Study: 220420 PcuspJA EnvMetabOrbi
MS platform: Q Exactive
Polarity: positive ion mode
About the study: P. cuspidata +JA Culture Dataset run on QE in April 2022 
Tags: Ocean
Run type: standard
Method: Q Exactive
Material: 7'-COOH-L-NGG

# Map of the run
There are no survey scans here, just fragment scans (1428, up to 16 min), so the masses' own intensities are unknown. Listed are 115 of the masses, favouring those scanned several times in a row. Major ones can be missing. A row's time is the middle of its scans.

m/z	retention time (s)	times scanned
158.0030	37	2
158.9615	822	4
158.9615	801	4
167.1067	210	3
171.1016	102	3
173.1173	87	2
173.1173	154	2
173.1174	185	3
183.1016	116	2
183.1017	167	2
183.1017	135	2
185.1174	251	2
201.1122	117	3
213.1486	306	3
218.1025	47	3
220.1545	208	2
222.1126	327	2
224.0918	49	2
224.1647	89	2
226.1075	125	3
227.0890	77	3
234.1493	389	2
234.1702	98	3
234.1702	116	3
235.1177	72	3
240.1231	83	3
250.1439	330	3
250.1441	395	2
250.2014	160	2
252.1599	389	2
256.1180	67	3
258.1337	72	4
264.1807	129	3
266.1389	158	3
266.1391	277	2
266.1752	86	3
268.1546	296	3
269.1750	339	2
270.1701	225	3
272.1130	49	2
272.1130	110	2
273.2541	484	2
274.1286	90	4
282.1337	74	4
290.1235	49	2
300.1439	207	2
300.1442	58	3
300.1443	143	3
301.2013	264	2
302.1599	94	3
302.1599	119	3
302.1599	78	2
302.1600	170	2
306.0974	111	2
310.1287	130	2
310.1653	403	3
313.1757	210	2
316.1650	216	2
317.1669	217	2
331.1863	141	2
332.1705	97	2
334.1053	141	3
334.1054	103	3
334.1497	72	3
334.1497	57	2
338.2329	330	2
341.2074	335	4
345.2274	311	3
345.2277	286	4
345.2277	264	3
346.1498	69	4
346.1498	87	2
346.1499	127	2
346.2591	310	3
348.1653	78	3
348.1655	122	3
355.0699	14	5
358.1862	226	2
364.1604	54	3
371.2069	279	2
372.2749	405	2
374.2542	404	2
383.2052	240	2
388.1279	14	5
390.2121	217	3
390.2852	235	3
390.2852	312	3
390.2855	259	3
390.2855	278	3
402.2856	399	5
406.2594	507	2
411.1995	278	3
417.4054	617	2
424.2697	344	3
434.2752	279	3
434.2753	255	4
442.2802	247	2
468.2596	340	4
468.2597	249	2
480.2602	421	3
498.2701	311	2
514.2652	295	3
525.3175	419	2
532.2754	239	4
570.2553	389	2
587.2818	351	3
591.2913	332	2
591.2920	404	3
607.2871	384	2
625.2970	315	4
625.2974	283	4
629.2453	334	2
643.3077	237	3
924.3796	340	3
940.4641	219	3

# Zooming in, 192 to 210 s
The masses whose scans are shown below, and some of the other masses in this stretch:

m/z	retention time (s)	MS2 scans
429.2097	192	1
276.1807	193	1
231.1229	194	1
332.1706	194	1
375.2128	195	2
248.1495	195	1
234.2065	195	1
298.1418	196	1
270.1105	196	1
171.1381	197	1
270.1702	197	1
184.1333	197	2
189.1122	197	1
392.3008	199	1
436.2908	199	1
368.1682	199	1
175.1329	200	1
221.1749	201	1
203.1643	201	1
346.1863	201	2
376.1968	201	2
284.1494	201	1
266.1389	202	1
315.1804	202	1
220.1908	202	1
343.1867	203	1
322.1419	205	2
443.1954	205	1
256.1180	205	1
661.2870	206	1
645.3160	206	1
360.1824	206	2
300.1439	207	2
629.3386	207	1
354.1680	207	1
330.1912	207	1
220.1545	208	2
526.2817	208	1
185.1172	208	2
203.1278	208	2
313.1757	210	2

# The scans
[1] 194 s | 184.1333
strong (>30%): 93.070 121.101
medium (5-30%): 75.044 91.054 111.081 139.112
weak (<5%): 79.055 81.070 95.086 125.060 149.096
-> Composition C10H18NO2+; not identified further.
Peaks: 149.096: C10H13O+ (loss of H2O + NH3); 139.112: C9H15O+ (loss of CH3NO); 111.081: C7H11O+ (loss of C3H7NO); 93.070: C7H9+ (loss of C3H9NO2); 91.054: C7H7+; 81.070: C6H9+; 75.044: C3H7O2+

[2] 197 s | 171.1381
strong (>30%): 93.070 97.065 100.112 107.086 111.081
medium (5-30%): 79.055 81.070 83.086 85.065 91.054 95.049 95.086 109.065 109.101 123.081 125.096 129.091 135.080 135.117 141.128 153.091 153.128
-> Composition C10H19O2+; not identified further.
Peaks: 153.128: C10H17O+ (loss of H2O); 141.128: C9H17O+ (loss of CH2O); 135.117: C10H15+ (loss of 2 H2O); 129.091: C7H13O2+ (loss of C3H6); 125.096: C8H13O+ (loss of C2H6O); 123.081: C8H11O+; 111.081: C7H11O+ (loss of C3H8O); 109.101: C8H13+ (loss of C2H6O2); 109.065: C7H9O+; 107.086: C8H11+; 97.065: C6H9O+ (loss of C4H10O); 95.086: C7H11+ (loss of C3H8O2); 93.070: C7H9+; 91.054: C7H7+; 85.065: C5H9O+ (loss of C5H10O); 83.086: C6H11+ (loss of C4H8O2); 81.070: C6H9+ (loss of C4H10O2); 79.055: C6H7+

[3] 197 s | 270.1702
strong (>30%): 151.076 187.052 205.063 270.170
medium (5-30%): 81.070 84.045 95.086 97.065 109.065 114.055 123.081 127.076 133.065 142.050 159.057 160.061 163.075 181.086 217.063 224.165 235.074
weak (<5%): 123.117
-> Composition C14H24NO4+; not identified further.
Peaks: 270.170: precursor; 224.165: C13H22NO2+ (loss of CH2O2); 181.086: C10H13O3+ (loss of C4H11NO); 160.061: C6H10NO4+; 151.076: C9H11O2+; 142.050: C6H8NO3+; 133.065: C9H9O+; 127.076: C7H11O2+; 123.117: C9H15+; 123.081: C8H11O+; 114.055: C5H8NO2+; 109.065: C7H9O+; 97.065: C6H9O+; 95.086: C7H11+; 84.045: C4H6NO+; 81.070: C6H9+

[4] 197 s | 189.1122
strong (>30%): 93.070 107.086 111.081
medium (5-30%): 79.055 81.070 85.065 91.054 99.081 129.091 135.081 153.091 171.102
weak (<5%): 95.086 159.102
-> Composition C9H17O4+; not identified further.
Peaks: 171.102: C9H15O3+ (loss of H2O); 153.091: C9H13O2+ (loss of 2 H2O); 135.081: C9H11O+ (loss of 3 H2O); 129.091: C7H13O2+ (loss of C2H4O2); 111.081: C7H11O+ (loss of C2H6O3); 107.086: C8H11+; 99.081: C6H11O+ (loss of C3H6O3); 95.086: C7H11+ (loss of C2H6O4); 93.070: C7H9+; 91.054: C7H7+; 85.065: C5H9O+; 81.070: C6H9+; 79.055: C6H7+

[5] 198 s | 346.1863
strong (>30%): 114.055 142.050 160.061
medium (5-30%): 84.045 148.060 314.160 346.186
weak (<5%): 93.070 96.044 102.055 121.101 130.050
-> Ion formula probably C16H28NO7+. The call may need more than this one scan.
Peaks: 346.186: precursor; 314.160: C15H24NO6+ (loss of CH4O); 160.061: C6H10NO4+

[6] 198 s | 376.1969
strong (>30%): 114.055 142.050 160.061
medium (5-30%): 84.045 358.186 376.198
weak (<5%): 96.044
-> Ion C17H30NO8+, likely [M+H]+ of C17H29NO8; structure open. Class: Carboxylic acids and derivatives.
Peaks: 376.198: precursor; 358.186: C17H28NO7+ (loss of H2O); 160.061: C6H10NO4+; 142.050: C6H8NO3+; 114.055: C5H8NO2+; 84.045: C4H6NO+

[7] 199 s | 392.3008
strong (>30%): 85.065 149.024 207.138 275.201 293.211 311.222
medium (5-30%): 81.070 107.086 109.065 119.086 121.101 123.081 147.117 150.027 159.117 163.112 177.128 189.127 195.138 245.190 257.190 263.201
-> Candidate ion formulas, none certain: C20H42NO6+ 0.77. Top candidate: [M+NH4]+ of C20H38O6. Assuming C20H42NO6+: fragment formulas: 311.222 C18H31O4+, 293.211 C18H29O3+, 275.201 C18H27O2+, 263.201 C17H27O2+, 245.190 C17H25O+, 207.138 C13H19O2+, 195.138 C12H19O2+, 189.127 C13H17O+, 177.128 C12H17O+, 163.112 C11H15O+, 159.117 C12H15+, 147.117 C11H15+, 123.081 C8H11O+, 119.086 C9H11+, 109.065 C7H9O+, 107.086 C8H11+, 85.065 C5H9O+, 81.070 C6H9+. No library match.

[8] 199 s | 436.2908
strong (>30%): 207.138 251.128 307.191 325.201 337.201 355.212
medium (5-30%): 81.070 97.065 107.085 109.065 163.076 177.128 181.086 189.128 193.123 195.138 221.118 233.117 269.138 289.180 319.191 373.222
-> Ion formula probably C21H42NO8+.
Peaks: 373.222: C19H33O7+; 355.212: C19H31O6+; 337.201: C19H29O5+; 325.201: C18H29O5+; 319.191: C19H27O4+; 307.191: C18H27O4+; 289.180: C18H25O3+; 233.117: C14H17O3+; 221.118: C13H17O3+; 207.138: C13H19O2+; 195.138: C12H19O2+; 193.123: C12H17O2+; 189.128: C13H17O+; 181.086: C10H13O3+; 177.128: C12H17O+; 163.076: C10H11O2+; 109.065: C7H9O+; 107.085: C8H11+; 97.065: C6H9O+; 81.070: C6H9+

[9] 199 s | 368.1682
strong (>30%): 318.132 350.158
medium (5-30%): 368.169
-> Composition C16H27NNaO7+; not identified further. Another ion of the same compound would help confirm this.
Peaks: 368.169: precursor; 350.158: C16H25NNaO6+ (loss of H2O)

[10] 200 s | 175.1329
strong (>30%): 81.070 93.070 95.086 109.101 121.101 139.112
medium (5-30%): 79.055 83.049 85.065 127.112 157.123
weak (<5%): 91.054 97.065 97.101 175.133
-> Composition C9H19O3+; not identified further.
Peaks: 175.133: precursor; 157.123: C9H17O2+ (loss of H2O); 139.112: C9H15O+ (loss of 2 H2O); 127.112: C8H15O+ (loss of CH4O2); 109.101: C8H13+; 97.065: C6H9O+; 95.086: C7H11+; 93.070: C7H9+; 85.065: C5H9O+ (loss of C4H10O2); 83.049: C5H7O+; 81.070: C6H9+; 79.055: C6H7+

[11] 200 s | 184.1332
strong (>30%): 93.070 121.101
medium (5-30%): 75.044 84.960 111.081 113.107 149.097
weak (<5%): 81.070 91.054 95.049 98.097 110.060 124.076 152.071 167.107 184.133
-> Composition C10H18NO2+; not identified further.
Peaks: 184.133: precursor; 167.107: C10H15O2+ (loss of NH3); 149.097: C10H13O+ (loss of H2O + NH3); 111.081: C7H11O+ (loss of C3H7NO); 93.070: C7H9+ (loss of C3H9NO2); 91.054: C7H7+; 75.044: C3H7O2+

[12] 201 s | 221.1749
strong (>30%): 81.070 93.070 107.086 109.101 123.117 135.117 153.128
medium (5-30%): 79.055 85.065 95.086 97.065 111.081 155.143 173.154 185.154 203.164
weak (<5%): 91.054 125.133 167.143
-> Ion C11H25O4+, likely [M+H]+ of C11H24O4; structure open.
Peaks: 203.164: C11H23O3+ (loss of H2O); 185.154: C11H21O2+ (loss of 2 H2O); 173.154: C10H21O2+ (loss of CH4O2); 167.143: C11H19O+ (loss of 3 H2O); 155.143: C10H19O+; 153.128: C10H17O+; 135.117: C10H15+; 123.117: C9H15+; 111.081: C7H11O+; 109.101: C8H13+; 107.086: C8H11+; 97.065: C6H9O+; 95.086: C7H11+; 93.070: C7H9+; 91.054: C7H7+; 85.065: C5H9O+; 81.070: C6H9+; 79.055: C6H7+

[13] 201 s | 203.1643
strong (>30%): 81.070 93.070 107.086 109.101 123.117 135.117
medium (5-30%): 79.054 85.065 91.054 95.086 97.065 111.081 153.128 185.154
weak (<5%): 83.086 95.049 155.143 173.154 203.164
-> Comes out with scan 12, and the two masses fit one molecule, C11H24O4, as [M+H]+ there and [M+H-H2O]+ here. So this ion is probably C11H23O3+.
Peaks: 203.164: precursor; 153.128: C10H17O+; 135.117: C10H15+; 123.117: C9H15+; 111.081: C7H11O+; 109.101: C8H13+; 107.086: C8H11+; 97.065: C6H9O+; 95.086: C7H11+; 93.070: C7H9+; 85.065: C5H9O+; 83.086: C6H11+; 81.070: C6H9+; 79.054: C6H7+

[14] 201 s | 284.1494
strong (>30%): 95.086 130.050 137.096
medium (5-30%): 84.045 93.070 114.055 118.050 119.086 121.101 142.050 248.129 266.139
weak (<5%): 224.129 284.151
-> Composition C14H22NO5+; not identified further. Class: Carboxylic acids and derivatives.
Peaks: 284.151: precursor; 266.139: C14H20NO4+ (loss of H2O); 248.129: C14H18NO3+ (loss of 2 H2O); 142.050: C6H8NO3+; 130.050: C5H8NO3+; 119.086: C9H11+; 118.050: C4H8NO3+; 114.055: C5H8NO2+; 95.086: C7H11+; 93.070: C7H9+; 84.045: C4H6NO+

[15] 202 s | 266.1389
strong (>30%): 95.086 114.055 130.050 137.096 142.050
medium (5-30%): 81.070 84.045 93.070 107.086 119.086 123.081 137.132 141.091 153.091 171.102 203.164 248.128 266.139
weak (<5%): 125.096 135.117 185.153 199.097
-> Composition C14H20NO4+; not identified further. Class: Carboxylic acids and derivatives.
Peaks: 266.139: precursor; 248.128: C14H18NO3+ (loss of H2O); 199.097: C10H15O4+ (loss of C4H5N); 171.102: C9H15O3+ (loss of C5H5NO); 153.091: C9H13O2+; 142.050: C6H8NO3+; 141.091: C8H13O2+; 137.132: C10H17+; 135.117: C10H15+; 130.050: C5H8NO3+; 123.081: C8H11O+; 119.086: C9H11+; 114.055: C5H8NO2+; 107.086: C8H11+; 95.086: C7H11+; 93.070: C7H9+; 84.045: C4H6NO+; 81.070: C6H9+

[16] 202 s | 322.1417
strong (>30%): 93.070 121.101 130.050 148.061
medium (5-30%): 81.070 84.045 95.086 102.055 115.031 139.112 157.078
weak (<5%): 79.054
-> By mass alone: 148.061 C5H10NO4+, 139.112 C9H15O+, 130.050 C5H8NO3+, 102.055 C4H8NO2+, 95.086 C7H11+, 93.070 C7H9+, 84.045 C4H6NO+, 81.070 C6H9+. Candidate ion formulas, none certain: C13H25NO6P+ 0.12. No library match.

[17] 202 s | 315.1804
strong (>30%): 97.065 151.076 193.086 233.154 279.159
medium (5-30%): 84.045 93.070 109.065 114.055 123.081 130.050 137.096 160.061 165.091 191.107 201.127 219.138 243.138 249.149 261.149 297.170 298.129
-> Ion formula probably C16H27O6+.
Peaks: 297.170: C16H25O5+ (loss of H2O); 279.159: C16H23O4+ (loss of 2 H2O); 261.149: C16H21O3+ (loss of 3 H2O); 249.149: C15H21O3+; 243.138: C16H19O2+; 233.154: C15H21O2+; 219.138: C14H19O2+; 201.127: C14H17O+; 165.091: C10H13O2+; 151.076: C9H11O2+; 123.081: C8H11O+; 109.065: C7H9O+; 97.065: C6H9O+; 93.070: C7H9+

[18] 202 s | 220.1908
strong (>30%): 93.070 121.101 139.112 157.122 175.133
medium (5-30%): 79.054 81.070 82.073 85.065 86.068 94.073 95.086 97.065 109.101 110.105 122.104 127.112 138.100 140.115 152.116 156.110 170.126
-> Ion formula probably C11H26NO3+.
Peaks: 175.133: C9H19O3+ (loss of C2H7N); 157.122: C9H17O2+; 139.112: C9H15O+; 127.112: C8H15O+; 109.101: C8H13+; 97.065: C6H9O+; 95.086: C7H11+; 93.070: C7H9+; 85.065: C5H9O+; 81.070: C6H9+; 79.054: C6H7+

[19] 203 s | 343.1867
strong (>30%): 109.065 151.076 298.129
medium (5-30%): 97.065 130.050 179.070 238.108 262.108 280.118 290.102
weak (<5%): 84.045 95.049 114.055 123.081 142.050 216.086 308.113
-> Ion formula probably C16H27N2O6+.
Peaks: 298.129: C14H20NO6+ (loss of C2H7N); 280.118: C14H18NO5+; 262.108: C14H16NO4+; 238.108: C12H16NO4+; 179.070: C10H11O3+; 151.076: C9H11O2+; 142.050: C6H8NO3+; 130.050: C5H8NO3+; 109.065: C7H9O+; 97.065: C6H9O+

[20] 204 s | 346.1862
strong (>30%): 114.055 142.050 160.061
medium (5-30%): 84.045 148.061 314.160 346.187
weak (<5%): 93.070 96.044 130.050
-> Ion formula probably C16H28NO7+. The call may need more than this one scan.
Peaks: 346.187: precursor; 314.160: C15H24NO6+ (loss of CH4O); 160.061: C6H10NO4+

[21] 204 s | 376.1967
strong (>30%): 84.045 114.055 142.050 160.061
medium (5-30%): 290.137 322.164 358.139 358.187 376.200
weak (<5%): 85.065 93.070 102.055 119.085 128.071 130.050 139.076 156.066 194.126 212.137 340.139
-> Ion C17H30NO8+, likely [M+H]+ of C17H29NO8; structure open. Class: Carboxylic acids and derivatives.
Peaks: 376.200: precursor; 358.187: C17H28NO7+ (loss of H2O); 160.061: C6H10NO4+; 156.066: C7H10NO3+; 142.050: C6H8NO3+; 130.050: C5H8NO3+; 119.085: C9H11+; 114.055: C5H8NO2+; 102.055: C4H8NO2+; 85.065: C5H9O+; 84.045: C4H6NO+

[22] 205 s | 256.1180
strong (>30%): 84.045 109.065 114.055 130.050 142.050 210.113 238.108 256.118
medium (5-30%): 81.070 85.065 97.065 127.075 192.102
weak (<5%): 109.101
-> Ion C12H18NO5+, likely [M+H]+ of C12H17NO5; structure open. Class: Carboxylic acids and derivatives.
Peaks: 256.118: precursor; 238.108: C12H16NO4+ (loss of H2O); 210.113: C11H16NO3+ (loss of CH2O2); 192.102: C11H14NO2+ (loss of CH2O2 + H2O); 142.050: C6H8NO3+; 130.050: C5H8NO3+; 127.075: C7H11O2+; 114.055: C5H8NO2+; 109.101: C8H13+; 109.065: C7H9O+; 97.065: C6H9O+; 85.065: C5H9O+; 84.045: C4H6NO+; 81.070: C6H9+

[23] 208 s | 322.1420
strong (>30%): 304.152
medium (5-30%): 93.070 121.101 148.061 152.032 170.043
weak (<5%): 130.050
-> By mass alone: 148.061 C5H10NO4+, 93.070 C7H9+. No confident formula. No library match.

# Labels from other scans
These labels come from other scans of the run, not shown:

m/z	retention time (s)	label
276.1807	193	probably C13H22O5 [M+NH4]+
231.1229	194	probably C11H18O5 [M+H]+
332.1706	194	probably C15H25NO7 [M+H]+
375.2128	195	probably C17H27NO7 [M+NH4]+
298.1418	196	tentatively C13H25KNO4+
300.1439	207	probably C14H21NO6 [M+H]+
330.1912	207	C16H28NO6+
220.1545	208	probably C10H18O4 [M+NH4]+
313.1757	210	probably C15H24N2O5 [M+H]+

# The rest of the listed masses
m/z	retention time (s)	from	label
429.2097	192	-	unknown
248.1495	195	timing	probably [M+NH4]+ of the molecule that gives 231.1229 (C11H18O5)
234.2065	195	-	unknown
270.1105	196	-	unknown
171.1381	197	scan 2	C10H19O2+
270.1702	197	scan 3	C14H24NO4+
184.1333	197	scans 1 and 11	C10H18NO2+
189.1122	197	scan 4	C9H17O4+
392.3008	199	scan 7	unknown
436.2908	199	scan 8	tentatively C21H42NO8+
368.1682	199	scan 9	probably C16H27NNaO7+
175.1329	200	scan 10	C9H19O3+
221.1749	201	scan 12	probably C11H24O4 [M+H]+
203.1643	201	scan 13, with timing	probably [M+H-H2O]+ of the molecule that gives 221.1749 (C11H24O4)
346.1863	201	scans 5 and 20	tentatively C16H28NO7+
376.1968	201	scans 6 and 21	probably C17H29NO8 [M+H]+
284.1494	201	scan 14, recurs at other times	C14H22NO5+ (perhaps background, or a peak's tail)
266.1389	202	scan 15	C14H20NO4+
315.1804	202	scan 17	tentatively C16H27O6+
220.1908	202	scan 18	tentatively C11H26NO3+
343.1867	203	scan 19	tentatively C16H27N2O6+
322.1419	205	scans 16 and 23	unknown
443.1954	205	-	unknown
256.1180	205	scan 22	probably C12H17NO5 [M+H]+
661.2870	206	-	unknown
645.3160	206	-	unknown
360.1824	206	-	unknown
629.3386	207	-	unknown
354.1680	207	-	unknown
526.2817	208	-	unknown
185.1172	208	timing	probably [M+H-H2O]+ of the molecule that gives 220.1545 (C10H18O4)
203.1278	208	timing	probably [M+H]+ of the molecule that gives 220.1545 (C10H18O4)

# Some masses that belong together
- At 194 s, 2 masses probably come from one molecule, C11H18O5: 231.1229 [M+H]+ and 248.1495 [M+NH4]+.
- At 201 s, 2 masses probably come from one molecule, C11H24O4: 221.1749 [M+H]+ and 203.1643 [M+H-H2O]+.
- At 208 s, 3 masses probably come from one molecule, C10H18O4: 220.1545 [M+NH4]+, 203.1278 [M+H]+ and 185.1172 [M+H-H2O]+.